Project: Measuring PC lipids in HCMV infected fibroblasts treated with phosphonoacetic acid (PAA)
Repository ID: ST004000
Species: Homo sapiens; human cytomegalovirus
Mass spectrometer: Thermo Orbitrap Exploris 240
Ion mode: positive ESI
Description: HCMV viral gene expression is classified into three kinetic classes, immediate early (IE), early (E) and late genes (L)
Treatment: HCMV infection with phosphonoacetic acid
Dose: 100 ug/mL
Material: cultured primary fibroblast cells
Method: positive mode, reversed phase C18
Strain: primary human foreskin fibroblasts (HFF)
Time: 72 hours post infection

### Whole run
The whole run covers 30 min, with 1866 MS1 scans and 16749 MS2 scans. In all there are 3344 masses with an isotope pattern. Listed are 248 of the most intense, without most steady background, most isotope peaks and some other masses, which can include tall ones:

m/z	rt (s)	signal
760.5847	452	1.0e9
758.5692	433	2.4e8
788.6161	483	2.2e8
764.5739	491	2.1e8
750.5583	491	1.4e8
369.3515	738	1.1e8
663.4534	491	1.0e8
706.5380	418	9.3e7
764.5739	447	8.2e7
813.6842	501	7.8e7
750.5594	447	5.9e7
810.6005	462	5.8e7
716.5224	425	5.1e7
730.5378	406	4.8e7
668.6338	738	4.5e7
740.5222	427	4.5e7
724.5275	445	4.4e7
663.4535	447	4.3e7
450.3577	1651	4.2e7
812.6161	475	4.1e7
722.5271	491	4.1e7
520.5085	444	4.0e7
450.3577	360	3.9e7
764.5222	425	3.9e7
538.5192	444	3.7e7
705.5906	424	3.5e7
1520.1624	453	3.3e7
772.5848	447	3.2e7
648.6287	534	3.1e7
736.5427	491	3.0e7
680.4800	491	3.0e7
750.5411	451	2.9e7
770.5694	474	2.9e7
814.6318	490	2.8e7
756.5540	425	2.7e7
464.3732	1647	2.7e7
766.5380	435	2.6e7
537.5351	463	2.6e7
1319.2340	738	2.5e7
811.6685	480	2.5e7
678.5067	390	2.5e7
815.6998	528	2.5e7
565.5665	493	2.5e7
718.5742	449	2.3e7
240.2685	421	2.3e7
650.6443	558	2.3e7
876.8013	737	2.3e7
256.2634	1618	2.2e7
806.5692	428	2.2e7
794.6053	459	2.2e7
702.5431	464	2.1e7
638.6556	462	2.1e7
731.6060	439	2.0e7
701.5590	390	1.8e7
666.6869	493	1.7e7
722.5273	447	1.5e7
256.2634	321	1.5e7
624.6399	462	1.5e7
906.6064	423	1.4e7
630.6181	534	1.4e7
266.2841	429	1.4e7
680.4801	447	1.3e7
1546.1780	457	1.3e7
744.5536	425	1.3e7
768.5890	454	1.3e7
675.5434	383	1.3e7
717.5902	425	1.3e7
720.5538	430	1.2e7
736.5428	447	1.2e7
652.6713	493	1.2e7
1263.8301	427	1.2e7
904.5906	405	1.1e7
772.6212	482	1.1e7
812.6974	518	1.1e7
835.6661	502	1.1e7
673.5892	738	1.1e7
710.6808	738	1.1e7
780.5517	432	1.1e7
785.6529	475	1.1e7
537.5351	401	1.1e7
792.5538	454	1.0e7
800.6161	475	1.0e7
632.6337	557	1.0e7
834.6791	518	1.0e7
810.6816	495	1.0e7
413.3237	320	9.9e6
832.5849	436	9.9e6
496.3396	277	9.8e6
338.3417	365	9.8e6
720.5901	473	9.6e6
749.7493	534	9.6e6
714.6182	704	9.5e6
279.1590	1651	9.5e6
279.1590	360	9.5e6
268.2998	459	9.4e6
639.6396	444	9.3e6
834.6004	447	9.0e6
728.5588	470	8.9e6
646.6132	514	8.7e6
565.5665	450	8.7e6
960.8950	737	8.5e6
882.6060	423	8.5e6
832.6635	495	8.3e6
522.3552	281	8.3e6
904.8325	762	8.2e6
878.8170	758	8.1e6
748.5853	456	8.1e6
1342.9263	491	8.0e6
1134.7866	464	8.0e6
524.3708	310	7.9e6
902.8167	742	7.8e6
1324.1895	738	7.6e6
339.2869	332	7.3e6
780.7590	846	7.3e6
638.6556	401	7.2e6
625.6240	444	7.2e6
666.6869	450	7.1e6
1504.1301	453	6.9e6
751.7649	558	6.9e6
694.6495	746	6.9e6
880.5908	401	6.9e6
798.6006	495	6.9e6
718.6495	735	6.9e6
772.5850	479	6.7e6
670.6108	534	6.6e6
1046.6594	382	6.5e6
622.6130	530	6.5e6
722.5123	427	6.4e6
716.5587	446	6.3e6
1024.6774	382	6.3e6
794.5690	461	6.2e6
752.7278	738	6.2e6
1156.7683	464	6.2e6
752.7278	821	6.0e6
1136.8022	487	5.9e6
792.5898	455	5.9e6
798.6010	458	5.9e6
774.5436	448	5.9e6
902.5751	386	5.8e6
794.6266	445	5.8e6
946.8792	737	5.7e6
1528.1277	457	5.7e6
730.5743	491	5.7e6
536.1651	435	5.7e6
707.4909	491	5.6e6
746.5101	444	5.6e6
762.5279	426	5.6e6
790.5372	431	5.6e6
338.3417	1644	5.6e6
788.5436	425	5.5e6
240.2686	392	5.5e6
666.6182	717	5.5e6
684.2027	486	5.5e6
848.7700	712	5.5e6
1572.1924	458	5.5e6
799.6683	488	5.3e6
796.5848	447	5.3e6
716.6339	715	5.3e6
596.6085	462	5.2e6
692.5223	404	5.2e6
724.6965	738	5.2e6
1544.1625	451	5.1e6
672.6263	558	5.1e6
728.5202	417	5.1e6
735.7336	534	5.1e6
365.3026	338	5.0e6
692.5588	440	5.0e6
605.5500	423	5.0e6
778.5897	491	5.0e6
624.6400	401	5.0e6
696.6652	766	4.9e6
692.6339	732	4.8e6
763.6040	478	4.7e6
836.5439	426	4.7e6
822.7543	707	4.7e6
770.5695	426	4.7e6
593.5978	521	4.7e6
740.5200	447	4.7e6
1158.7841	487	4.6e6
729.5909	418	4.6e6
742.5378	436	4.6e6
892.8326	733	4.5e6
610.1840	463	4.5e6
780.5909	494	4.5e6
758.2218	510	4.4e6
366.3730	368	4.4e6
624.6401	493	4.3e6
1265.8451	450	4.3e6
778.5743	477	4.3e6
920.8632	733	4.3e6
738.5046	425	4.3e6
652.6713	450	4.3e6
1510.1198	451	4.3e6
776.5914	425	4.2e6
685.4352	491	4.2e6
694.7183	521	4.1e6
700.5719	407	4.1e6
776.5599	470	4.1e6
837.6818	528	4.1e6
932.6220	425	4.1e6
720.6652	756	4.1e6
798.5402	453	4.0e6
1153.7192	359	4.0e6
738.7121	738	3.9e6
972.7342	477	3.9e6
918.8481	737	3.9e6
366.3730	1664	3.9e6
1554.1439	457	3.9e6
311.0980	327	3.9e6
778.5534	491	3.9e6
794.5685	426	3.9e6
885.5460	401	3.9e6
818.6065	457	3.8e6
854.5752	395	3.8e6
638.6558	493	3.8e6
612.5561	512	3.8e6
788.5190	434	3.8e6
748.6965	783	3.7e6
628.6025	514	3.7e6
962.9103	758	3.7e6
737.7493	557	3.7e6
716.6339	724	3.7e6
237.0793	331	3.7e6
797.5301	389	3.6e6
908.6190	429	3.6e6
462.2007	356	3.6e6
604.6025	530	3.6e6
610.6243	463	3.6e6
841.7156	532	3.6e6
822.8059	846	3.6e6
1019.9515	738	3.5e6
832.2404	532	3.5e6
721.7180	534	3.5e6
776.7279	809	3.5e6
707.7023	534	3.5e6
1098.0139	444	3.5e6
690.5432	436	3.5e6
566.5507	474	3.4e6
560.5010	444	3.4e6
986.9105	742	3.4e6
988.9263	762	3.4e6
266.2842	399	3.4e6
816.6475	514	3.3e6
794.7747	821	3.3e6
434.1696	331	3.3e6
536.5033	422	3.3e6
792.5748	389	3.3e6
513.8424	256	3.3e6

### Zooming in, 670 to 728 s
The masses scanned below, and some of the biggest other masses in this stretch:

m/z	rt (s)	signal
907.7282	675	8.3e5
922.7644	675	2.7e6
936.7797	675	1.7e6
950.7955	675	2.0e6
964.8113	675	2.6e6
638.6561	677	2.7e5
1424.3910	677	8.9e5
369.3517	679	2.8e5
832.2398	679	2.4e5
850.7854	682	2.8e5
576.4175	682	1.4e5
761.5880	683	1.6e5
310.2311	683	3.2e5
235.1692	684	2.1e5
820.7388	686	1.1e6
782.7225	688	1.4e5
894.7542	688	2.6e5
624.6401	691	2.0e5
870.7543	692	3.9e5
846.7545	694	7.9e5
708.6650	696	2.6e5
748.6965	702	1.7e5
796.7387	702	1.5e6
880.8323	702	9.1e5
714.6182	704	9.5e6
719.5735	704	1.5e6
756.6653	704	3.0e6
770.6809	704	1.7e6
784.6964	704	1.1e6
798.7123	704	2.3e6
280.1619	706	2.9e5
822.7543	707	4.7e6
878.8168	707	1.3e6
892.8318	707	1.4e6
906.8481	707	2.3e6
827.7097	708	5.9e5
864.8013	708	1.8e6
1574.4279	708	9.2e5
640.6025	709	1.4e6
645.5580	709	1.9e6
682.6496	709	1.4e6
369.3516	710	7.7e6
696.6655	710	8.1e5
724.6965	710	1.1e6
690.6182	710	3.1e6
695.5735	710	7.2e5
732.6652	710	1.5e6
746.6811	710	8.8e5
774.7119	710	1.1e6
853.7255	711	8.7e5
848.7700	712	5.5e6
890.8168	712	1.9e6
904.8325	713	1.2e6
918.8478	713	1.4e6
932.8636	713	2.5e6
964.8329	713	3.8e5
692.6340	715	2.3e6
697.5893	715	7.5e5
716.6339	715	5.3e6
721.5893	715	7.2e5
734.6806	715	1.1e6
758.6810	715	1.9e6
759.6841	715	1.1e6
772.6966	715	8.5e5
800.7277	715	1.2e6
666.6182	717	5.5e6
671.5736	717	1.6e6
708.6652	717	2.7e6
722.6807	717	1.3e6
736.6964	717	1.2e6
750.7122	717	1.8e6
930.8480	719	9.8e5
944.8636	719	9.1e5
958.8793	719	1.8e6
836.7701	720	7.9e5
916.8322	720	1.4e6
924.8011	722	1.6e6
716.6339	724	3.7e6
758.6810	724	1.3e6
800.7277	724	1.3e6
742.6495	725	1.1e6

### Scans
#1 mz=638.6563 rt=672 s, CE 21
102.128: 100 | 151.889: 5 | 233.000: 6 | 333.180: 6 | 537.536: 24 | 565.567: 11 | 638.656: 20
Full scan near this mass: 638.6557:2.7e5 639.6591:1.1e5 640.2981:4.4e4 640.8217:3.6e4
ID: Ranked ion formulas (unconfirmed): C40H84N3O2+ 0.39.

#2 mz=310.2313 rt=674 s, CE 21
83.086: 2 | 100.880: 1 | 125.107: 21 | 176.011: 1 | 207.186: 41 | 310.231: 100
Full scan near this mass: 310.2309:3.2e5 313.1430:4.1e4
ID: [M+H]+ of C17H31N3S; best candidate, uncertain: N,N'-dicyclohexylthiomorpholine-4-carboximidamide, C1CCC(N=C(NC2CCCCC2)N2CCSCC2)CC1.
Fragment ions:
  310.231 precursor
  207.186 C13H23N2+ (C4H9NS lost)
  125.107 C7H13N2+ (C10H19NS lost)
  83.086 C6H11+
Possible structures for C17H31N3S [M+H]+ (probability):
  N,N'-dicyclohexylthiomorpholine-4-carboximidamide, C1CCC(N=C(NC2CCCCC2)N2CCSCC2)CC1 (0.57)
  other (0.43)

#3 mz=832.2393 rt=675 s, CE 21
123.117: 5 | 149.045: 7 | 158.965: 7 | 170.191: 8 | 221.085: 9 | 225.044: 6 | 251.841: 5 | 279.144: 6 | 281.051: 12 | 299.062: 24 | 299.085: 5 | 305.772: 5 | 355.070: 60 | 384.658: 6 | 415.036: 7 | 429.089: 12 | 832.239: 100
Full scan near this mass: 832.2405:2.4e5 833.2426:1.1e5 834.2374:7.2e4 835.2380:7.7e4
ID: Unknown.

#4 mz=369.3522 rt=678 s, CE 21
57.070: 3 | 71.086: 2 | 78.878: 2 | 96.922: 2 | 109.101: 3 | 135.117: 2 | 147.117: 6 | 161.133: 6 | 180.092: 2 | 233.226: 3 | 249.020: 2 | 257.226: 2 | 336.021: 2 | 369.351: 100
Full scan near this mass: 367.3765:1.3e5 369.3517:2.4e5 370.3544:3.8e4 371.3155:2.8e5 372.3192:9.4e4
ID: Likely formula C27H46O ([M+H-H2O]+, ion C27H45+). Class: Steroids and steroid derivatives. A better scan would help confirm this.
Fragment ions:
  369.351 precursor
  257.226 C19H29+ (C8H16 lost)
  233.226 C17H29+ (C10H16 lost)
  161.133 C12H17+
  147.117 C11H15+
  135.117 C10H15+
  109.101 C8H13+
  71.086 C5H11+
  57.070 C4H9+
Possible structures (probability):
  CCCCCCC(C)C1CCC2C3CC=C4CC(O)CCC4(C)C3CCC12C as [M+H-H2O]+ (0.08)
  CC(C)CCCC(C)C1CCC2C3CC(O)C45CC4CCC5(C)C3CCC12C as [M+H-H2O]+ (0.05)
  5beta-cholestane-3alpha,7alpha-diol, CC(C)CCCC(C)C1CCC2C3C(O)CC4CC(O)CCC4(C)C3CCC12C as [M+H-2H2O]+ (0.05)
  CC(CCC(C)(C)C)C1CCC2C3CC=C4CC(O)CCC4(C)C3CCC12C as [M+H-H2O]+ (0.05)
  other (0.77)

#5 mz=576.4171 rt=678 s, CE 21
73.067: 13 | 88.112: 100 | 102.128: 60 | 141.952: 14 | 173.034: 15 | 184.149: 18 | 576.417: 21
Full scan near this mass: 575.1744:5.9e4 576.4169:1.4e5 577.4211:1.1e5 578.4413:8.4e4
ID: Unassigned.

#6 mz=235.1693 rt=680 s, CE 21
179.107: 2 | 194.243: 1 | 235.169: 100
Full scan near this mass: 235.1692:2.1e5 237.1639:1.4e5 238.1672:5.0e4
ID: Likely formula C15H22O2 ([M+H]+, ion C15H23O2+). A better scan would help confirm this.
Fragment ions:
  235.169 precursor
  179.107 C11H15O2+ (C4H8 lost)
Possible structures for C15H22O2 [M+H]+ (probability):
  3,5-Ditert-butyl-4-hydroxybenzaldehyde, CC(C)(C)c1cc(C=O)cc(C(C)(C)C)c1O (0.37)
  3,5-Di-tert-butylsalicylaldehyde, CC(C)(C)c1cc(C=O)c(O)c(C(C)(C)C)c1 (0.22)
  5-tert-butyl-2,2,7-trimethyl-3H-1-benzofuran-6-ol, Cc1c(O)c(C(C)(C)C)cc2c1OC(C)(C)C2 (0.06)
  other (0.35)

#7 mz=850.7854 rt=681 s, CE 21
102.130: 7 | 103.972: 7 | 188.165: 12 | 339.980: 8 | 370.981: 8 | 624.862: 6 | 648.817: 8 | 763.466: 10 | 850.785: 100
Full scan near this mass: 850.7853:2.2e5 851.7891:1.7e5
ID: Ion formula probably C53H104NO6+. A better scan would help confirm this.

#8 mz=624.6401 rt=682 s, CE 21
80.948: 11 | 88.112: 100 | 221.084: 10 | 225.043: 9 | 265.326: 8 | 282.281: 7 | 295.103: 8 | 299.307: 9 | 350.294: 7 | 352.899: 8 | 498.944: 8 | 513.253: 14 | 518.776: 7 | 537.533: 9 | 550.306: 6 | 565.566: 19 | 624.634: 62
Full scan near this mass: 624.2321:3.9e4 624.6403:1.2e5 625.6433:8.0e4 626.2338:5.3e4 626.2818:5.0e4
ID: Losses from the precursor: C3H9N to 565.566.

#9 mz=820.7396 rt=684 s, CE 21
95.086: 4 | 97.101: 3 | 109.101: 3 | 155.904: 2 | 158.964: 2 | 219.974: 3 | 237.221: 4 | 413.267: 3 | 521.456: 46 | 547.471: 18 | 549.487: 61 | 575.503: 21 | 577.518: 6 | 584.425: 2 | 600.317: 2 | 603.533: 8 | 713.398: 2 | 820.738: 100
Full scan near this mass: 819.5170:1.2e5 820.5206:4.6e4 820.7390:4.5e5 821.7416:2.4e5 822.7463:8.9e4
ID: [M+NH4]+ of TG 48:2, C51H94O6 (rule-based lipid annotation).
Fragment ions:
  820.738 precursor
  603.533 C39H71O4+
  577.518 C37H69O4+
  575.503 C37H67O4+
  549.487 C35H65O4+
  547.471 C35H63O4+
  521.456 C33H61O4+
  237.221 C16H29O+
  109.101 C8H13+
  97.101 C7H13+
  95.086 C7H11+

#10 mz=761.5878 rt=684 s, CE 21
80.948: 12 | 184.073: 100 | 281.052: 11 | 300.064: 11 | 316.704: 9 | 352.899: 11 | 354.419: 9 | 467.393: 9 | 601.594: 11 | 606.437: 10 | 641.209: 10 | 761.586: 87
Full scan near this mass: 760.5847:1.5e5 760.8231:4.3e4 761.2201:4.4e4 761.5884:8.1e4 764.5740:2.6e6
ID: Likely the lipid PC 34:1 (C42H82NO8P, [M+H]+). What was isolated is the M+1 isotope of that ion.

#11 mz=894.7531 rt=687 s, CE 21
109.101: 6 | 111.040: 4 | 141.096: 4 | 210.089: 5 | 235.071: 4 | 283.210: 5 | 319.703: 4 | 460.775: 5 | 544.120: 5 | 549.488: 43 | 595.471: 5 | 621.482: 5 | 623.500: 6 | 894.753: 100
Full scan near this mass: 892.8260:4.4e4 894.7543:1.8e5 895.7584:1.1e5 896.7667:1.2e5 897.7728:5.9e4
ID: Ion formula probably C57H100NO6+.
Fragment ions:
  894.753 precursor
  595.471 C39H63O4+
  549.488 C35H65O4+
  210.089 C11H14O4+•
  109.101 C8H13+

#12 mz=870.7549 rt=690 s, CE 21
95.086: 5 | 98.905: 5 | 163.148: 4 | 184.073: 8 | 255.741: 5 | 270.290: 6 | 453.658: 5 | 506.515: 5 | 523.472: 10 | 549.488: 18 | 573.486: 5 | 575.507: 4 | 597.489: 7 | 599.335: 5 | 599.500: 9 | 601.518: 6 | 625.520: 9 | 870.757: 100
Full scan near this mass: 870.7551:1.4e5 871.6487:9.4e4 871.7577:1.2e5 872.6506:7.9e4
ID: Level 3: TG 52:5 | C55H96O6 | [M+NH4]+. Only the total of carbons and double bonds is known.
Fragment ions:
  870.757 precursor
  625.520 C41H69O4+
  601.518 C39H69O4+
  597.489 C39H65O4+
  573.486 C37H65O4+
  549.488 C35H65O4+
  523.472 C33H63O4+
  163.148 C12H19+
  95.086 C7H11+

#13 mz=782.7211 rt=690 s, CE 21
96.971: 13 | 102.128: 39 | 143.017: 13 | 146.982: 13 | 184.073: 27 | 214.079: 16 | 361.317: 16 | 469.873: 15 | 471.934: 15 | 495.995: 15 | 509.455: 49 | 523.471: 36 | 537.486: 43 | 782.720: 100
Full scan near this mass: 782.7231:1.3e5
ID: Level 4: C48H96NO6+.
Fragment ions:
  782.720 precursor
  537.486 C34H65O4+
  523.471 C33H63O4+
  509.455 C32H61O4+
  102.128 C6H16N+

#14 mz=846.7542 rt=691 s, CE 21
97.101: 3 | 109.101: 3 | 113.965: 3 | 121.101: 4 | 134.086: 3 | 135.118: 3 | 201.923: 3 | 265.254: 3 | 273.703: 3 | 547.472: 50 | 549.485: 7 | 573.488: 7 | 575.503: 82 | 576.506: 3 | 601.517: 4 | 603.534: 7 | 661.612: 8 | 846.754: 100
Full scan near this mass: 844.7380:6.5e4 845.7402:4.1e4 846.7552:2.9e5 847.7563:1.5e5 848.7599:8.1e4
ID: [M+NH4]+ of TG 50:3, C53H96O6 (rule-based lipid annotation).
Fragment ions:
  846.754 precursor
  661.612 C43H81O4+ (C10H19NO2 lost)
  603.534 C39H71O4+
  575.503 C37H67O4+
  573.488 C37H65O4+
  547.472 C35H63O4+
  121.101 C9H13+

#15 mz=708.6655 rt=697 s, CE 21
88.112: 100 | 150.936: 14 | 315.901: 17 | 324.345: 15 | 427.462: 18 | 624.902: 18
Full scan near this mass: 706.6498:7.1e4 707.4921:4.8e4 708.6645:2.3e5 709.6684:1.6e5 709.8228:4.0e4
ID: Ranked ion formulas (unconfirmed): C48H86NO2+ 0.26.

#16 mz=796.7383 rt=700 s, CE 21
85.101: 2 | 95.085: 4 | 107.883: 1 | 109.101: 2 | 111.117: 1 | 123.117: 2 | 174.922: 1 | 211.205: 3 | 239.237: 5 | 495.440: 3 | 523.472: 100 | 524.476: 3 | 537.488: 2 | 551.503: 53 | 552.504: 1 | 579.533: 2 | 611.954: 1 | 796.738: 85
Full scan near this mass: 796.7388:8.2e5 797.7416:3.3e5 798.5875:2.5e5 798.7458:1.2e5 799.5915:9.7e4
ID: [M+NH4]+ of TG 46:0, C49H94O6 (rule-based lipid annotation).
Fragment ions:
  796.738 precursor
  551.503 C35H67O4+
  523.472 C33H63O4+
  239.237 C16H31O+

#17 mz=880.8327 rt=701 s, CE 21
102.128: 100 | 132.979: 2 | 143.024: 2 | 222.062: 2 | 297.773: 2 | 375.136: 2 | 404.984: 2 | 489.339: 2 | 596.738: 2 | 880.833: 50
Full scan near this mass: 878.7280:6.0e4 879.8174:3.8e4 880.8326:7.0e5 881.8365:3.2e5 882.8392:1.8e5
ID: The ion is C55H110NO6+.

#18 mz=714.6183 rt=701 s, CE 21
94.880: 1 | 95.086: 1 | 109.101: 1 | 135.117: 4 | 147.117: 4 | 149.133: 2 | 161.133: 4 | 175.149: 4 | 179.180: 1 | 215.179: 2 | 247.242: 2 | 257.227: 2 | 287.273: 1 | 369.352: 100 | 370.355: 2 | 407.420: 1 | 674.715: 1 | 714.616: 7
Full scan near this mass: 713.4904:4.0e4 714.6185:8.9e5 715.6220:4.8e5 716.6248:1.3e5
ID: Level 3: CE 22:6 | C49H76O2 | [M+NH4]+. The chain is known only by its carbons and double bonds.
Fragment ions:
  714.616 precursor
  369.352 C27H45+
  161.133 C12H17+

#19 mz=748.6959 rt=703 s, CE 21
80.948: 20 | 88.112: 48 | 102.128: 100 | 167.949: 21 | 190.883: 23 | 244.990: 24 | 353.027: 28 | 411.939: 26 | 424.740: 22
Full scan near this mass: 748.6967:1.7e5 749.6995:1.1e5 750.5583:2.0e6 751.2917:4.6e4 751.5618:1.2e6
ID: Unassigned.

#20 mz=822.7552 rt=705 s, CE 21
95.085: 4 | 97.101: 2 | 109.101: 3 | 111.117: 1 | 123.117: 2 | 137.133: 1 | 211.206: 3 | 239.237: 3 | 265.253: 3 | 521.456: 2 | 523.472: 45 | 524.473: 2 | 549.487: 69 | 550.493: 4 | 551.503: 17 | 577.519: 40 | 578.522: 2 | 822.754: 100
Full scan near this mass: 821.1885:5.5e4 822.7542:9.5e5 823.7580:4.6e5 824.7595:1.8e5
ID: Level 3: TG 48:1 | C51H96O6 | [M+NH4]+.
Fragment ions:
  822.754 precursor
  577.519 C37H69O4+
  551.503 C35H67O4+
  549.487 C35H65O4+
  523.472 C33H63O4+
  239.237 C16H31O+
  109.101 C8H13+
  95.085 C7H11+

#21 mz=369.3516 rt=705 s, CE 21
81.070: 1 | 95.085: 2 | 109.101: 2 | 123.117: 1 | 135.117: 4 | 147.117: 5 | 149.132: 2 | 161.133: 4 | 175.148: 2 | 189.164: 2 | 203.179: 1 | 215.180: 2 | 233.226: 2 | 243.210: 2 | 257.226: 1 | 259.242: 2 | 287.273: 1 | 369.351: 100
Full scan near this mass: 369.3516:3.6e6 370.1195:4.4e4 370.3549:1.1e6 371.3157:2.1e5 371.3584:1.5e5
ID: The ion is C27H45+. Class: Steroids and steroid derivatives. May be an in-source fragment.
Fragment ions:
  369.351 precursor
  287.273 C21H35+ (C6H10 lost)
  259.242 C19H31+ (C8H14 lost)
  257.226 C19H29+ (C8H16 lost)
  243.210 C18H27+ (C9H18 lost)
  233.226 C17H29+ (C10H16 lost)
  215.180 C16H23+ (C11H22 lost)
  203.179 C15H23+ (C12H22 lost)
  189.164 C14H21+ (C13H24 lost)
  175.148 C13H19+ (C14H26 lost)
  161.133 C12H17+
  149.132 C11H17+
  147.117 C11H15+
  135.117 C10H15+
  123.117 C9H15+
  109.101 C8H13+
  95.085 C7H11+
  81.070 C6H9+

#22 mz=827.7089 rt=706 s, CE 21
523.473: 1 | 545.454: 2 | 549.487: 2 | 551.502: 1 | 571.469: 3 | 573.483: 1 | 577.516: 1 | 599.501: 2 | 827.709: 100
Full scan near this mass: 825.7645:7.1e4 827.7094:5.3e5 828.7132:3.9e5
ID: Elutes with scan 20, and together they fit one molecule, C51H96O6, as [M+NH4]+ there and [M+Na]+ here. The ion is then C51H96NaO6+.
Fragment ions:
  827.709 precursor
  599.501 C37H68NaO4+
  577.516 C35H70NaO4+
  571.469 C35H64NaO4+
  549.487 C35H65O4+
  545.454 C33H62NaO4+
  523.473 C33H63O4+

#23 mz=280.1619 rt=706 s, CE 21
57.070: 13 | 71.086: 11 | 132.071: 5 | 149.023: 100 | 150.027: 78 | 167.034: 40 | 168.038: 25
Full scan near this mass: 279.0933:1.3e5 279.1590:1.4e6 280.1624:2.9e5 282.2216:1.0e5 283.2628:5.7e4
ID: [M+H]+ of C16H22O4; best candidate, uncertain: MEHP, CCCCC(CC)COC(=O)c1ccccc1C(=O)O. Class: Benzene and substituted derivatives. What was isolated is the M+1 isotope of that ion.

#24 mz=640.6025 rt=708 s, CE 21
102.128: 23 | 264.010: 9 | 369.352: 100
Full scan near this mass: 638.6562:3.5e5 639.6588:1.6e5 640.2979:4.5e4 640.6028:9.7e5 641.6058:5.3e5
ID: The ion is C43H78NO2+. Class: Steroids and steroid derivatives.
Fragment ions:
  369.352 C27H45+

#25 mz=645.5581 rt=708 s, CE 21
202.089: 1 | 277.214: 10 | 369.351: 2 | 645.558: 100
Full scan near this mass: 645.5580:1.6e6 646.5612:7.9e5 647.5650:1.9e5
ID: Likely the lipid CE 16:1 (C43H74O2, [M+Na]+). This ion alone may not settle the call.
Fragment ions:
  645.558 precursor
  369.351 C27H45+
  277.214 C16H30NaO2+

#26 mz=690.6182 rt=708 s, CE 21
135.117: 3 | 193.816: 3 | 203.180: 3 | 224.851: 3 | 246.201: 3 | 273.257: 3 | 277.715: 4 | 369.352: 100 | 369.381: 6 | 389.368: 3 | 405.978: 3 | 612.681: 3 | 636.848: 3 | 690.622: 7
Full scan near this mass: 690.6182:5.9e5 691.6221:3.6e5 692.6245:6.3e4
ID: CE 20:4, C47H76O2, [M+NH4]+; cholesteryl ester by its class-specific fragments. The chain is known only by its carbons and double bonds.
Fragment ions:
  690.622 precursor
  369.352 C27H45+

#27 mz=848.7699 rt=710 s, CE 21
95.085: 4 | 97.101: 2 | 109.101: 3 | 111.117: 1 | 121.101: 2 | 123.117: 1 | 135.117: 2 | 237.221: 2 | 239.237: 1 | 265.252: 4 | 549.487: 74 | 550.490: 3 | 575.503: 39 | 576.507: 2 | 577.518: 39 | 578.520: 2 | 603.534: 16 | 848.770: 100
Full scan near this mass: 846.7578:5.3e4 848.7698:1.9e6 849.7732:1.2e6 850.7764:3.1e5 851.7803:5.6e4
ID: Lipid: TG 50:2 (C53H98O6, [M+NH4]+).
Fragment ions:
  848.770 precursor
  603.534 C39H71O4+
  577.518 C37H69O4+
  575.503 C37H67O4+
  549.487 C35H65O4+
  265.252 C18H33O+
  95.085 C7H11+

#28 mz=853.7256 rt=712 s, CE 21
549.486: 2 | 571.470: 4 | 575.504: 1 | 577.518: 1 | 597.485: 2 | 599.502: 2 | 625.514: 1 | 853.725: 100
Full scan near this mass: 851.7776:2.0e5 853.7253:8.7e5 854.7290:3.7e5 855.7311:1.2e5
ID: Comes out with scan 27, and the two masses fit one molecule, C53H98O6, as [M+NH4]+ there and [M+Na]+ here. The ion is then C53H98NaO6+.
Fragment ions:
  853.725 precursor
  597.485 C37H66NaO4+
  575.504 C37H67O4+
  571.470 C35H64NaO4+

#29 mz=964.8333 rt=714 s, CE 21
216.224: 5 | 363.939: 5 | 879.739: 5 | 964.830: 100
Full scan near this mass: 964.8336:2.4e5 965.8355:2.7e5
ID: Ion formula probably C62H110NO6+.

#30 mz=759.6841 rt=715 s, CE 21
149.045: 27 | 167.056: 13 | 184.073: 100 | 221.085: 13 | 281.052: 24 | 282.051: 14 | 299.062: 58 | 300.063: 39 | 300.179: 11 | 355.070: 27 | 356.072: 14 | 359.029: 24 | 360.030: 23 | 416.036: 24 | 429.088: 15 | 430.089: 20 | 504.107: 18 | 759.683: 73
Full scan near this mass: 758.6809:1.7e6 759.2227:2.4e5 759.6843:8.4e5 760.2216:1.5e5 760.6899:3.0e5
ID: No annotation.

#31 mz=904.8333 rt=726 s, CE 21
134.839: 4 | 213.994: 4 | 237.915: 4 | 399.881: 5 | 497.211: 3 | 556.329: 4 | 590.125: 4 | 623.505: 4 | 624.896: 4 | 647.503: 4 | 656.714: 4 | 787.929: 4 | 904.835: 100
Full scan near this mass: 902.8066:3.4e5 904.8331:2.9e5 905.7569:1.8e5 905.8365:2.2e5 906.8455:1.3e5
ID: Ion formula probably C57H110NO6+. A better scan would help confirm this.

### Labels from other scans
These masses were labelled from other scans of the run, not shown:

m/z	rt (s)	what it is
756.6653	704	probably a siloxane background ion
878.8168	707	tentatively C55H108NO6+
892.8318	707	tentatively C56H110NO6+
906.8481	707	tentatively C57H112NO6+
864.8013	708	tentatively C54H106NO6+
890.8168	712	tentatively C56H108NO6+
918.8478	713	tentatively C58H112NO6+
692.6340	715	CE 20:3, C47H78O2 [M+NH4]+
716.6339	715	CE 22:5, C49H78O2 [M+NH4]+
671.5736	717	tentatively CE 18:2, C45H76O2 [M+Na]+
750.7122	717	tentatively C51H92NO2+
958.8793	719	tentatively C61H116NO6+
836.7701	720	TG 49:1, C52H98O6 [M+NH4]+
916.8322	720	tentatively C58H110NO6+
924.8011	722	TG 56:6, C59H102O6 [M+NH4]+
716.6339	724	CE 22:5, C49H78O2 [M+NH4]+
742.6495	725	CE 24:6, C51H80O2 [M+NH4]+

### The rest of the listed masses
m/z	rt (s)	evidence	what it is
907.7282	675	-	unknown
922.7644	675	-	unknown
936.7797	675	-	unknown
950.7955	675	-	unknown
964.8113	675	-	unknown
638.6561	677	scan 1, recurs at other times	unknown (perhaps background, or a peak's tail)
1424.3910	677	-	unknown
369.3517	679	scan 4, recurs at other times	probably C27H46O [M+H-H2O]+ (perhaps background, or a peak's tail)
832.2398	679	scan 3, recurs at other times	unknown (perhaps background, or a peak's tail)
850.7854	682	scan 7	tentatively C53H104NO6+
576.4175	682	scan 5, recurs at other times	unknown (perhaps background, or a peak's tail)
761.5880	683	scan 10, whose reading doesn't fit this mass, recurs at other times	unknown (perhaps background, or a peak's tail)
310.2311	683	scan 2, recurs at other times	tentatively N,N'-dicyclohexylthiomorpholine-4-carboximidamide, C17H31N3S [M+H]+ (perhaps background, or a peak's tail)
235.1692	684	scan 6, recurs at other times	probably C15H22O2 [M+H]+ (perhaps background, or a peak's tail)
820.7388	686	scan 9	TG 48:2, C51H94O6 [M+NH4]+
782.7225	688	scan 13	C48H96NO6+
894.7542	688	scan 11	tentatively C57H100NO6+
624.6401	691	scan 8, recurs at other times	unknown (perhaps background, or a peak's tail)
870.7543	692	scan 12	TG 52:5, C55H96O6 [M+NH4]+
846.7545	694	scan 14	TG 50:3, C53H96O6 [M+NH4]+
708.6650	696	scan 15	unknown
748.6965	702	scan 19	unknown
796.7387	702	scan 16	TG 46:0, C49H94O6 [M+NH4]+
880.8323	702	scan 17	C55H110NO6+
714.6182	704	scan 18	CE 22:6, C49H76O2 [M+NH4]+
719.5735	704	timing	probably [M+Na]+ of the molecule that gives 714.6182 (CE 22:6)
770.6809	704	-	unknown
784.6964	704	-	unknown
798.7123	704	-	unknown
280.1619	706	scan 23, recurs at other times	perhaps an isotope peak of C16H23O4+ (perhaps background, or a peak's tail)
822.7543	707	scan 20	TG 48:1, C51H96O6 [M+NH4]+
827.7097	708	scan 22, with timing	probably [M+Na]+ of the molecule that gives 822.7543 (TG 48:1)
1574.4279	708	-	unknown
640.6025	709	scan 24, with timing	probably [M+NH4]+ of the molecule that gives 645.5580 (likely CE 16:1)
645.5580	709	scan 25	likely CE 16:1, C43H74O2 [M+Na]+
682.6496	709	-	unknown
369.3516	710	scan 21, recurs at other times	C27H45+ (perhaps background, or a peak's tail)
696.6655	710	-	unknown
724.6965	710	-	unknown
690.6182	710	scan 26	CE 20:4, C47H76O2 [M+NH4]+
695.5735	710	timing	probably [M+Na]+ of the molecule that gives 690.6182 (CE 20:4)
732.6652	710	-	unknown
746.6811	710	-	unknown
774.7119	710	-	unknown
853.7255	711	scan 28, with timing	probably [M+Na]+ of the molecule that gives 848.7700 (TG 50:2)
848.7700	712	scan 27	TG 50:2, C53H98O6 [M+NH4]+
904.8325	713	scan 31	tentatively C57H110NO6+
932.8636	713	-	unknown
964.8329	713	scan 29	tentatively C62H110NO6+
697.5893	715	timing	probably [M+Na]+ of the molecule that gives 692.6340 (CE 20:3)
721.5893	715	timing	probably [M+Na]+ of the molecule that gives 716.6339 (CE 22:5)
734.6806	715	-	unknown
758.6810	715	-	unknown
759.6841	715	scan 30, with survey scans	probably an isotope peak of 758.6810
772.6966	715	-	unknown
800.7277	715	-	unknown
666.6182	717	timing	probably [M+NH4]+ of the molecule that gives 671.5736 (tentatively CE 18:2)
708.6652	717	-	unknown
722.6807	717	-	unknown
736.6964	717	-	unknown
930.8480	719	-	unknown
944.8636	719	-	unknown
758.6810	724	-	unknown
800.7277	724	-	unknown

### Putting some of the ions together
- At 704 s, 2 masses probably come from one molecule, CE 22:6 (C49H76O2): 714.6182 [M+NH4]+ and 719.5735 [M+Na]+.
- At 707 s, 2 masses probably come from one molecule, TG 48:1 (C51H96O6): 822.7543 [M+NH4]+ and 827.7097 [M+Na]+.
- At 709 s, 2 masses probably come from one molecule, likely CE 16:1 (C43H74O2): 645.5580 [M+Na]+ and 640.6025 [M+NH4]+.
- At 710 s, 2 masses probably come from one molecule, CE 20:4 (C47H76O2): 690.6182 [M+NH4]+ and 695.5735 [M+Na]+.
- At 712 s, 2 masses probably come from one molecule, TG 50:2 (C53H98O6): 848.7700 [M+NH4]+ and 853.7255 [M+Na]+.
- At 715 s, 2 masses probably come from one molecule, CE 22:5 (C49H78O2): 716.6339 [M+NH4]+ and 721.5893 [M+Na]+.
- At 715 s, 2 masses probably come from one molecule, CE 20:3 (C47H78O2): 692.6340 [M+NH4]+ and 697.5893 [M+Na]+.
- At 717 s, 2 masses probably come from one molecule, tentatively CE 18:2 (C45H76O2): 671.5736 [M+Na]+ and 666.6182 [M+NH4]+.